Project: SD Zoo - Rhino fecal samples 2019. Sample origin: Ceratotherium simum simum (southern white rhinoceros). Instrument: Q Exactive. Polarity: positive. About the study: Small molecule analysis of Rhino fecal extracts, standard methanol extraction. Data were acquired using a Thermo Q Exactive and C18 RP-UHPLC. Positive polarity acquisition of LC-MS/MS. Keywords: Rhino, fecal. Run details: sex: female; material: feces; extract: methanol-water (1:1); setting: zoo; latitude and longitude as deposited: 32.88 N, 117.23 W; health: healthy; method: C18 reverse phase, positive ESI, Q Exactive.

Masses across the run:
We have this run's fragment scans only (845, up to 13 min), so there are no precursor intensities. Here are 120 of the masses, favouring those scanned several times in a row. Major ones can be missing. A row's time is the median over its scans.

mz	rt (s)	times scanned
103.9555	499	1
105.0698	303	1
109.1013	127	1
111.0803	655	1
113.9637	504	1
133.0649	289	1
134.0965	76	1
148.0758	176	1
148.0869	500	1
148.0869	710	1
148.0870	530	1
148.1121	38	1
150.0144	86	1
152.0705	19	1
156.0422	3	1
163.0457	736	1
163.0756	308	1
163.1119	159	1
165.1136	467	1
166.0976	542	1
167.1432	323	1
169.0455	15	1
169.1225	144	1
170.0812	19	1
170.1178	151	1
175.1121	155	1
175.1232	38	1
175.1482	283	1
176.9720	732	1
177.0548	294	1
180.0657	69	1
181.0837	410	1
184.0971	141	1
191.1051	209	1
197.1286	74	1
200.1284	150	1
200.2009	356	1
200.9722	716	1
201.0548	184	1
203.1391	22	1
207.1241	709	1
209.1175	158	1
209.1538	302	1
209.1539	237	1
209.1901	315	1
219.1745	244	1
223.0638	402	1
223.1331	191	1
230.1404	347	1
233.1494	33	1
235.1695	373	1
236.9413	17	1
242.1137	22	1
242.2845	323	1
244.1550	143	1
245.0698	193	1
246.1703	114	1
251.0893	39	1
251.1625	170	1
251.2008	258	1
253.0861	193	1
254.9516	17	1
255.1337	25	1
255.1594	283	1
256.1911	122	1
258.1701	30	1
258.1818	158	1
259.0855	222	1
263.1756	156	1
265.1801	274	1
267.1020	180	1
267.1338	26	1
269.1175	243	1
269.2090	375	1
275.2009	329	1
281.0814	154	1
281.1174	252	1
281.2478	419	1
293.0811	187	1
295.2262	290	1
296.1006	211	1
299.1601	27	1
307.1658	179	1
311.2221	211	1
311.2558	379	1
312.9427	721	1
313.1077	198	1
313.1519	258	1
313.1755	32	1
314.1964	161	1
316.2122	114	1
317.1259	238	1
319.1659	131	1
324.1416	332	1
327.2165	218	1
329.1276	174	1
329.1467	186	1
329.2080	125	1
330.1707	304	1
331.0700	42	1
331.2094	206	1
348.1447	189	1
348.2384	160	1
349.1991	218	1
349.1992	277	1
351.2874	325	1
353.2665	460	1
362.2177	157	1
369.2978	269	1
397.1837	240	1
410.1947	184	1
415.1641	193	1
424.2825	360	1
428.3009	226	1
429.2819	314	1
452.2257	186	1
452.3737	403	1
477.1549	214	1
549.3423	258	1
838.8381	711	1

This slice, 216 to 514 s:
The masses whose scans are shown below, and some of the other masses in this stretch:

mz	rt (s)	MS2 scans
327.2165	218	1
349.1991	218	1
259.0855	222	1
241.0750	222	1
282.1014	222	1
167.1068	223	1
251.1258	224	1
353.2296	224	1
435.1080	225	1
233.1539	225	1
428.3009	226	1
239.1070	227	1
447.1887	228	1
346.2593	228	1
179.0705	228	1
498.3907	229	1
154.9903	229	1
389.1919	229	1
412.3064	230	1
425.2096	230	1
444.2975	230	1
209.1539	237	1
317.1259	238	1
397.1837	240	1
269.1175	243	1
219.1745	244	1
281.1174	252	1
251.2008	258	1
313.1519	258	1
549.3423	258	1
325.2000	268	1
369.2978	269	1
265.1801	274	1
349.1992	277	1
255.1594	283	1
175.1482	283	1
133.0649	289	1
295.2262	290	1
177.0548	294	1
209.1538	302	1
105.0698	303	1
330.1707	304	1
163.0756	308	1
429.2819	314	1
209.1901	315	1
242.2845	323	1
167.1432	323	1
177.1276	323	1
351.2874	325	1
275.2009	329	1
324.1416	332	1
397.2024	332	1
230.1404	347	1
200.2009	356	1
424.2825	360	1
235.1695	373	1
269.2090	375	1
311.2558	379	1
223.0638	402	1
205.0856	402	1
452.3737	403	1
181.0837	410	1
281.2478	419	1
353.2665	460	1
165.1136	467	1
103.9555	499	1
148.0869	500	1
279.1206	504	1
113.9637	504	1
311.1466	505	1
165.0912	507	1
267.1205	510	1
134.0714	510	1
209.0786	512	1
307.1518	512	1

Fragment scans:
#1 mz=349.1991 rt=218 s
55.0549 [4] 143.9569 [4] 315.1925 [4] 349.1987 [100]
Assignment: Composition C18H30NaO5+; not identified further. Another ion of the same compound would help confirm this.

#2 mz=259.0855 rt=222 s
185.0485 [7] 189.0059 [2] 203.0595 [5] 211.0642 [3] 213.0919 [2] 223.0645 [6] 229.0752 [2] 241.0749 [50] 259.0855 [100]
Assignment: Likely metal adduct ion. Confidence 0.90.

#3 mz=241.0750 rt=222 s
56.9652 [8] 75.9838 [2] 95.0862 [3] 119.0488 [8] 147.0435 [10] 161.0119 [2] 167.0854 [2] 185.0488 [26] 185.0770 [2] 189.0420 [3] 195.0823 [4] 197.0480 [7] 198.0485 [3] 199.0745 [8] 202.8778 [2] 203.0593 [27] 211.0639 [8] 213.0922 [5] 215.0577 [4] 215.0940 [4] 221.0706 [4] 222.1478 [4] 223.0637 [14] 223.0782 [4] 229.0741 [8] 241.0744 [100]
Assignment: Neutral losses: H2O to 223.0637, CH2O to 211.0639.

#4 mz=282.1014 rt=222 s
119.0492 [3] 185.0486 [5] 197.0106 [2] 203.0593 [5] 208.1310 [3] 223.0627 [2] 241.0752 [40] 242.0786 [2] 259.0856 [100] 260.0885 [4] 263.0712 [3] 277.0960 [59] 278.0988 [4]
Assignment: Likely metal adduct ion. Confidence 0.75.

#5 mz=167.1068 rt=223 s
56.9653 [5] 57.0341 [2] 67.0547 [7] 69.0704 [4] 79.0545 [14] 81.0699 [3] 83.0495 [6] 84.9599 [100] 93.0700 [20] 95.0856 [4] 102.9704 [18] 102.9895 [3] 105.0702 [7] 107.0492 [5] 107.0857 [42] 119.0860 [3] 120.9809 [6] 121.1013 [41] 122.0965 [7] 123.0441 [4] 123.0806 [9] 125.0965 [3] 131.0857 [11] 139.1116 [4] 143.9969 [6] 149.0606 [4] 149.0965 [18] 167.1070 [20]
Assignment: Composition C10H15O2+; not identified further. Confidence 1.00.
Peaks:
  167.1070 C10H15O2+ precursor
  149.0965 C10H13O+ (loss of H2O)
  131.0857 C10H11+ (loss of 2 H2O)
  123.0806 C8H11O+ (loss of C2H4O)
  121.1013 C9H13+ (loss of CH2O2)
  107.0857 C8H11+ (loss of C2H4O2)
  107.0492 C7H7O+ (loss of C3H8O)
  105.0702 C8H9+ (loss of C2H6O2)
  93.0700 C7H9+ (loss of C3H6O2)
  83.0495 C5H7O+ (loss of C5H8O)
  79.0545 C6H7+ (loss of C4H8O2)
  69.0704 C5H9+ (loss of C5H6O2)
  67.0547 C5H7+

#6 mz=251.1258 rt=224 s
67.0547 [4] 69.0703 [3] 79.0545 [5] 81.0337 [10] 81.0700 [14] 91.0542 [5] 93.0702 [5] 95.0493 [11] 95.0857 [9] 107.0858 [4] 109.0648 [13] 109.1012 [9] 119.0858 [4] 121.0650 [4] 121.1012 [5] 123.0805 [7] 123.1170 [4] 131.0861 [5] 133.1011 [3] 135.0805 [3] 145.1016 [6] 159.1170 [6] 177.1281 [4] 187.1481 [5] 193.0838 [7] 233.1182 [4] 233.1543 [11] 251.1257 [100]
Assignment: C12H20NaO4+; most likely C12H20O4 as [M+Na]+. No structure assigned. Confidence 0.75.
Peaks:
  251.1257 C12H20NaO4+ precursor
  193.0838 C9H14NaO3+ (loss of C3H6O)
  177.1281 C12H17O+
  159.1170 C12H15+
  145.1016 C11H13+
  135.0805 C9H11O+
  133.1011 C10H13+
  131.0861 C10H11+
  123.1170 C9H15+
  123.0805 C8H11O+
  121.1012 C9H13+
  121.0650 C8H9O+
  119.0858 C9H11+
  109.1012 C8H13+
  109.0648 C7H9O+
  107.0858 C8H11+
  95.0857 C7H11+
  95.0493 C6H7O+
  93.0702 C7H9+
  91.0542 C7H7+
  81.0700 C6H9+
  81.0337 C5H5O+
  79.0545 C6H7+
  69.0703 C5H9+
  67.0547 C5H7+

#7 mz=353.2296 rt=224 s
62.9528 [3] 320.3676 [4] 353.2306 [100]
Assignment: Tentative composition C18H34NaO5+. This scan alone may not settle the call.

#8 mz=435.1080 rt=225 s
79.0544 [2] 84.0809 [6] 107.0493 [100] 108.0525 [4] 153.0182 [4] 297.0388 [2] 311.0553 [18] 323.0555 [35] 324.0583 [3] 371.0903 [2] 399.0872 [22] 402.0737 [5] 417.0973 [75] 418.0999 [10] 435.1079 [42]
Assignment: C24H19O8+; most likely C24H18O8 as [M+H]+. No structure assigned. Confidence 0.78.
Peaks:
  435.1079 C24H19O8+ precursor
  417.0973 C24H17O7+ (loss of H2O)
  399.0872 C24H15O6+ (loss of 2 H2O)
  323.0555 C18H11O6+
  311.0553 C17H11O6+
  107.0493 C7H7O+

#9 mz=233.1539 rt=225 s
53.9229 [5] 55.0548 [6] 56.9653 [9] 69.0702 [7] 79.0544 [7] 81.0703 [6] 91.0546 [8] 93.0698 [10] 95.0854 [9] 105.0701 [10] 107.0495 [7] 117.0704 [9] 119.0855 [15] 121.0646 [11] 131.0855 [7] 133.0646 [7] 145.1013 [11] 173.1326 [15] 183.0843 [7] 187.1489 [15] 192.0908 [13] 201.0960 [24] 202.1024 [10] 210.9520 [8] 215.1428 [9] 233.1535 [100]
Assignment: Composition C15H21O2+; not identified further. Confidence 1.00.
Candidates for C15H20O2 [M+H]+, with the chance of each:
  C=C1C(=O)OC2CC3(C)CCCC(=C)C3CC12 0.07
  Atractylenolide II, C=C1CCCC2(C)CC3OC(=O)C(C)=C3CC12 0.05
  C=C1C(=O)OC2C3=CCCCC3CC(C)C12C 0.03
  other 0.85
Peaks:
  233.1535 C15H21O2+ precursor
  215.1428 C15H19O+ (loss of H2O)
  187.1489 C14H19+ (loss of CH2O2)
  173.1326 C13H17+ (loss of C2H4O2)
  145.1013 C11H13+ (loss of C4H8O2)
  133.0646 C9H9O+
  131.0855 C10H11+
  121.0646 C8H9O+
  119.0855 C9H11+
  117.0704 C9H9+
  107.0495 C7H7O+
  105.0701 C8H9+
  95.0854 C7H11+
  93.0698 C7H9+
  91.0546 C7H7+
  81.0703 C6H9+
  79.0544 C6H7+
  69.0702 C5H9+
  55.0548 C4H7+

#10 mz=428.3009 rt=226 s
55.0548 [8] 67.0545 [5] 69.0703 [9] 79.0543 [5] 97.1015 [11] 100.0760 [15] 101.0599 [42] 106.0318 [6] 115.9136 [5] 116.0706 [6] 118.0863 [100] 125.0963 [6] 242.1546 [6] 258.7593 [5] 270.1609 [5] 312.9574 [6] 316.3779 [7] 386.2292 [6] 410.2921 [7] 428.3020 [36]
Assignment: Tentative composition C23H42NO6+. This scan alone may not settle the call. Confidence 0.79.
Peaks:
  428.3020 C23H42NO6+ precursor
  125.0963 C8H13O+
  118.0863 C5H12NO2+
  116.0706 C5H10NO2+
  101.0599 C5H9O2+
  100.0760 C5H10NO+
  97.1015 C7H13+
  79.0543 C6H7+
  69.0703 C5H9+
  67.0545 C5H7+
  55.0548 C4H7+

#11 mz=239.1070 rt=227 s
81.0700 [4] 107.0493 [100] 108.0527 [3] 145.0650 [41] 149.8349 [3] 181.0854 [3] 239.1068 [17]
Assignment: C16H15O2+; most likely C16H14O2 as [M+H]+. No structure assigned. Confidence 0.70.
Peaks:
  239.1068 C16H15O2+ precursor
  145.0650 C10H9O+ (loss of C6H6O)
  107.0493 C7H7O+
  81.0700 C6H9+

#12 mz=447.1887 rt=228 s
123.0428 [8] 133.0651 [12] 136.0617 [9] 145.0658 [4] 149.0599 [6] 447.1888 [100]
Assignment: Tentative composition C24H28N2NaO5+. This scan alone may not settle the call. Confidence 0.81.
Peaks:
  447.1888 C24H28N2NaO5+ precursor
  149.0599 C9H9O2+
  145.0658 C10H9O+
  133.0651 C9H9O+
  123.0428 C5H8NaO2+

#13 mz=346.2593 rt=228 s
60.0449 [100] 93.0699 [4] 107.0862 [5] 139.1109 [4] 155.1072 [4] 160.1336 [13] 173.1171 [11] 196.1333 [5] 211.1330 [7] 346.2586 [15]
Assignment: Tentative composition C18H36NO5+. This scan alone may not settle the call. Confidence 0.75.
Peaks:
  346.2586 C18H36NO5+ precursor
  173.1171 C9H17O3+
  160.1336 C8H18NO2+
  155.1072 C9H15O2+
  107.0862 C8H11+
  93.0699 C7H9+
  60.0449 C2H6NO+

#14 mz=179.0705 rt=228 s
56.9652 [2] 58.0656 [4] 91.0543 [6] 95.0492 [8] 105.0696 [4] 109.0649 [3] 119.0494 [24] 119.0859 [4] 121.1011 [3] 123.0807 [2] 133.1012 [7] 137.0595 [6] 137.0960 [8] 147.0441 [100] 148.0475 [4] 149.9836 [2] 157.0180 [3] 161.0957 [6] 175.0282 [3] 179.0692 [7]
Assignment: Tentatively Methyl 4-hydroxycinnamate, COC(=O)C=Cc1ccc(O)cc1 (C10H10O3, [M+H]+). Confidence 0.65. Class: Cinnamic acids and derivatives.
Candidates for C10H10O3 [M+H]+, with the chance of each:
  Methyl 4-hydroxycinnamate, COC(=O)C=Cc1ccc(O)cc1 0.65
  methyl (2E)-3-(3-hydroxyphenyl)acrylate, COC(=O)C=Cc1cccc(O)c1 0.04
  other 0.31
Peaks:
  179.0692 C10H11O3+ precursor
  147.0441 C9H7O2+ (loss of CH4O)
  137.0595 C8H9O2+ (loss of C2H2O)
  119.0494 C8H7O+ (loss of C2H4O2)
  105.0696 C8H9+ (loss of C2H2O3)
  95.0492 C6H7O+ (loss of C4H4O2)
  91.0543 C7H7+ (loss of C3H4O3)

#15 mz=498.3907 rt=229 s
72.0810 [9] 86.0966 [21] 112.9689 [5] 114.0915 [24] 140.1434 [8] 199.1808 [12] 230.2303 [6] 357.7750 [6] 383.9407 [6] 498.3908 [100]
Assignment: Tentative composition C27H52N3O5+. This scan alone may not settle the call. Confidence 0.69.
Peaks:
  498.3908 C27H52N3O5+ precursor
  199.1808 C11H23N2O+
  140.1434 C9H18N+
  114.0915 C6H12NO+
  86.0966 C5H12N+
  72.0810 C4H10N+

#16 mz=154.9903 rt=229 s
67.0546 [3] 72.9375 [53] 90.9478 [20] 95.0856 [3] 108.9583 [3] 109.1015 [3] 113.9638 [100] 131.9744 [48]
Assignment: Likely inorganic or metal-containing ion. Confidence 0.80.

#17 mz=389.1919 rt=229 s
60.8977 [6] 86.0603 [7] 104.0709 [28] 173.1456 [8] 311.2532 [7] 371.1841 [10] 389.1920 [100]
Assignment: Low-mass fragments fit 104.0709 C4H10NO2+, 86.0603 C4H8NO+.

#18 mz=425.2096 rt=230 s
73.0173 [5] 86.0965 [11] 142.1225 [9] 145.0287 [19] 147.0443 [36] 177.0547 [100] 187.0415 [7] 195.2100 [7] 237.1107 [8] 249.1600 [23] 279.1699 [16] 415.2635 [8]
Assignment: Low-mass fragments fit 142.1225 C8H16NO+, 86.0965 C5H12N+.

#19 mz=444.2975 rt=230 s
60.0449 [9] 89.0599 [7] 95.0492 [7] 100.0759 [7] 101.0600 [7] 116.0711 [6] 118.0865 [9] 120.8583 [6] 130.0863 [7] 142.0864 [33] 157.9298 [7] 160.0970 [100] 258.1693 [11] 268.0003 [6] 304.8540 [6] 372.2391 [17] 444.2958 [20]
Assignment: Tentative composition C23H42NO7+. Confidence 0.82.
Peaks:
  444.2958 C23H42NO7+ precursor
  372.2391 C19H34NO6+ (loss of C4H8O)
  258.1693 C13H24NO4+
  160.0970 C7H14NO3+
  142.0864 C7H12NO2+
  130.0863 C6H12NO2+
  118.0865 C5H12NO2+
  116.0711 C5H10NO2+
  101.0600 C5H9O2+
  100.0759 C5H10NO+
  95.0492 C6H7O+
  89.0599 C4H9O2+
  60.0449 C2H6NO+

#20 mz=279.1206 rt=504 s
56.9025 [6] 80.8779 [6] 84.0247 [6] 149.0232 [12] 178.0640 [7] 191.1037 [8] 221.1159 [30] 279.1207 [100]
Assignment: Tentative composition C13H20NaO5+. This scan alone may not settle the call. Confidence 0.69.
Peaks:
  279.1207 C13H20NaO5+ precursor
  221.1159 C11H18NaO3+ (loss of C2H2O2)
  191.1037 C10H16NaO2+ (loss of C3H4O3)
  149.0232 C8H5O3+

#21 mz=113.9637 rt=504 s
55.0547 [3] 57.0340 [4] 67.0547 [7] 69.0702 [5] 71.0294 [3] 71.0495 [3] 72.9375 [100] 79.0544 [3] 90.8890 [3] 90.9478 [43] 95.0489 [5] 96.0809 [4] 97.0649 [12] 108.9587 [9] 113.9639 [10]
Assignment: Probably not a sample metabolite as such: iron adduct ion, FeC2H4NO+. Confidence 0.97.

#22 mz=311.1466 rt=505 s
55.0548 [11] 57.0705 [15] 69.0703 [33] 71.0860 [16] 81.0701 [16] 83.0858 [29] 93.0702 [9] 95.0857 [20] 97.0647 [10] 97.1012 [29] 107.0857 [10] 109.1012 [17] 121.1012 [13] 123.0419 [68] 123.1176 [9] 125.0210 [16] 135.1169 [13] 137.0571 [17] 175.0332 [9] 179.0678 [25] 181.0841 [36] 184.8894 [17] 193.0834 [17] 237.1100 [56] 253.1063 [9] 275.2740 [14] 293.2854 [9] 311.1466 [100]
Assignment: C14H24NaO6+; most likely C14H24O6 as [M+Na]+. No structure assigned. This scan alone may not settle the call. Confidence 0.81.
Peaks:
  311.1466 C14H24NaO6+ precursor
  237.1100 C11H18NaO4+ (loss of C3H6O2)
  193.0834 C9H14NaO3+
  181.0841 C8H14NaO3+
  179.0678 C8H12NaO3+
  137.0571 C6H10NaO2+
  135.1169 C10H15+
  125.0210 C4H6NaO3+
  123.1176 C9H15+
  123.0419 C5H8NaO2+
  121.1012 C9H13+
  109.1012 C8H13+
  107.0857 C8H11+
  97.1012 C7H13+
  97.0647 C6H9O+
  95.0857 C7H11+
  93.0702 C7H9+
  83.0858 C6H11+
  81.0701 C6H9+
  71.0860 C5H11+
  69.0703 C5H9+
  57.0705 C4H9+
  55.0548 C4H7+

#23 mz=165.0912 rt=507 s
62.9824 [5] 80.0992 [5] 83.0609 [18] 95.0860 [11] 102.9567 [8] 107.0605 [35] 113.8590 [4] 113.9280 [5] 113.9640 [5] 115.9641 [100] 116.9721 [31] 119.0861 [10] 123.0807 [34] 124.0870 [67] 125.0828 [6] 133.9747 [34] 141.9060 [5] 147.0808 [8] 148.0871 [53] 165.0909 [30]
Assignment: C10H13O2+; most likely C10H12O2 as [M+H]+. No structure assigned.

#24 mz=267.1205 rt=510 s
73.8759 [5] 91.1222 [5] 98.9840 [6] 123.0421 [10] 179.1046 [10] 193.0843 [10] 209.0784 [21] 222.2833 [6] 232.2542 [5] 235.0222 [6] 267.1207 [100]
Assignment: Tentative composition C12H20NaO5+. Confidence 0.68.
Peaks:
  267.1207 C12H20NaO5+ precursor
  209.0784 C9H14NaO4+ (loss of C3H6O)
  193.0843 C9H14NaO3+ (loss of C3H6O2)
  179.1046 C9H16NaO2+ (loss of C3H4O3)
  123.0421 C5H8NaO2+

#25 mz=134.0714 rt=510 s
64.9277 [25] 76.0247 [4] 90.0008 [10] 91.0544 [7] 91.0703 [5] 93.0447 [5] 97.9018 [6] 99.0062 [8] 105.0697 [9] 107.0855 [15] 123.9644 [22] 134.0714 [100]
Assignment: Composition C7H8N3+; not identified further. This scan alone may not settle the call.

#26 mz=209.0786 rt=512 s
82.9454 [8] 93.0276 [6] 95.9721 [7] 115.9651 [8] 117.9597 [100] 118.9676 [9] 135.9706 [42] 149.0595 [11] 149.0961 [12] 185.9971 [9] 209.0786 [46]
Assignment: Tentative composition C9H14NaO4+. May be an in-source fragment. Some main peaks are unassigned, so the spectrum may be mixed.

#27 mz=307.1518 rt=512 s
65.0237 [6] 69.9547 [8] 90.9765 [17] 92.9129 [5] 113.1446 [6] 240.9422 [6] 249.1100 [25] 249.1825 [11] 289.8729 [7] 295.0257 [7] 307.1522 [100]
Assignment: Tentative composition C15H24NaO5+. This scan alone may not settle the call.

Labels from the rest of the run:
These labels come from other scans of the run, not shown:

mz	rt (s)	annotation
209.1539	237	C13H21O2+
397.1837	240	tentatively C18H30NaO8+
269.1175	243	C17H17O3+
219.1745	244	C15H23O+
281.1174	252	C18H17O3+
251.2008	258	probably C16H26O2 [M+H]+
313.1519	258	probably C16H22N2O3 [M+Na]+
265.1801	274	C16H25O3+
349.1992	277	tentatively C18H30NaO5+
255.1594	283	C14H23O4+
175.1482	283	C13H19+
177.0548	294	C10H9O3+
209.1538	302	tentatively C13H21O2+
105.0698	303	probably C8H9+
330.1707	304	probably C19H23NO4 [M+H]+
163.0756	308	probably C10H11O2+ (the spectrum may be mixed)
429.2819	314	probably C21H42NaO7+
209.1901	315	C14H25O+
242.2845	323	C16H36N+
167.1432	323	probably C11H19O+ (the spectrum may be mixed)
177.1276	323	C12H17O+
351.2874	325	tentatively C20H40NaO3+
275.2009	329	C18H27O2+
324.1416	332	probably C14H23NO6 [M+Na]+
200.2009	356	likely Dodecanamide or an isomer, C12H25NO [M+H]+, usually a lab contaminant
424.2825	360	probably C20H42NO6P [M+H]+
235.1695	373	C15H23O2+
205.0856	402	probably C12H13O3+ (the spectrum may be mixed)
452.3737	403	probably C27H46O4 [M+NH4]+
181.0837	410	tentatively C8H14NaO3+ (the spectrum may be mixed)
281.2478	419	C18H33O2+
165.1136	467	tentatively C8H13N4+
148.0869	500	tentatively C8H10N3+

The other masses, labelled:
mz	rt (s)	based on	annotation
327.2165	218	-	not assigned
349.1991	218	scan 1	probably C18H30NaO5+
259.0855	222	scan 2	probably a metal adduct ion
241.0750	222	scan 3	not assigned
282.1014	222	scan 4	probably a metal adduct ion
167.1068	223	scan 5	C10H15O2+
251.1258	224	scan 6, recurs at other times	probably C12H20O4 [M+Na]+ (perhaps background, or a peak's tail)
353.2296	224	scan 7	tentatively C18H34NaO5+
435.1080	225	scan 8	probably C24H18O8 [M+H]+
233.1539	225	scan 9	C15H21O2+
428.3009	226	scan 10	tentatively C23H42NO6+
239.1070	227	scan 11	probably C16H14O2 [M+H]+
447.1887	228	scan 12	tentatively C24H28N2NaO5+
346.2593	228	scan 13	tentatively C18H36NO5+
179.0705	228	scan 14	tentatively Methyl 4-hydroxycinnamate, C10H10O3 [M+H]+
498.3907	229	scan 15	tentatively C27H52N3O5+
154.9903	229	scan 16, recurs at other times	probably an inorganic or metal-containing ion (perhaps background, or a peak's tail)
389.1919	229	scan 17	not assigned
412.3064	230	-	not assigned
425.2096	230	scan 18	not assigned
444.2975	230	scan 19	tentatively C23H42NO7+
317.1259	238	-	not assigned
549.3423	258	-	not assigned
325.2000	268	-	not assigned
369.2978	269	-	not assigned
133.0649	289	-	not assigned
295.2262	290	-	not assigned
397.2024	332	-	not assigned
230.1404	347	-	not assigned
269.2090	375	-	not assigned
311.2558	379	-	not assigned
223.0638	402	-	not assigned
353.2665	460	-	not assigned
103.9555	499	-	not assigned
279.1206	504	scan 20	tentatively C13H20NaO5+
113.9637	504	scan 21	probably an iron adduct ion
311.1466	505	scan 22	probably C14H24O6 [M+Na]+
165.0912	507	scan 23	probably C10H12O2 [M+H]+
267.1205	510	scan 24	tentatively C12H20NaO5+
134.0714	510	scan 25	probably C7H8N3+
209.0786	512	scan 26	tentatively C9H14NaO4+ (the spectrum may be mixed)
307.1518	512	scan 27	tentatively C15H24NaO5+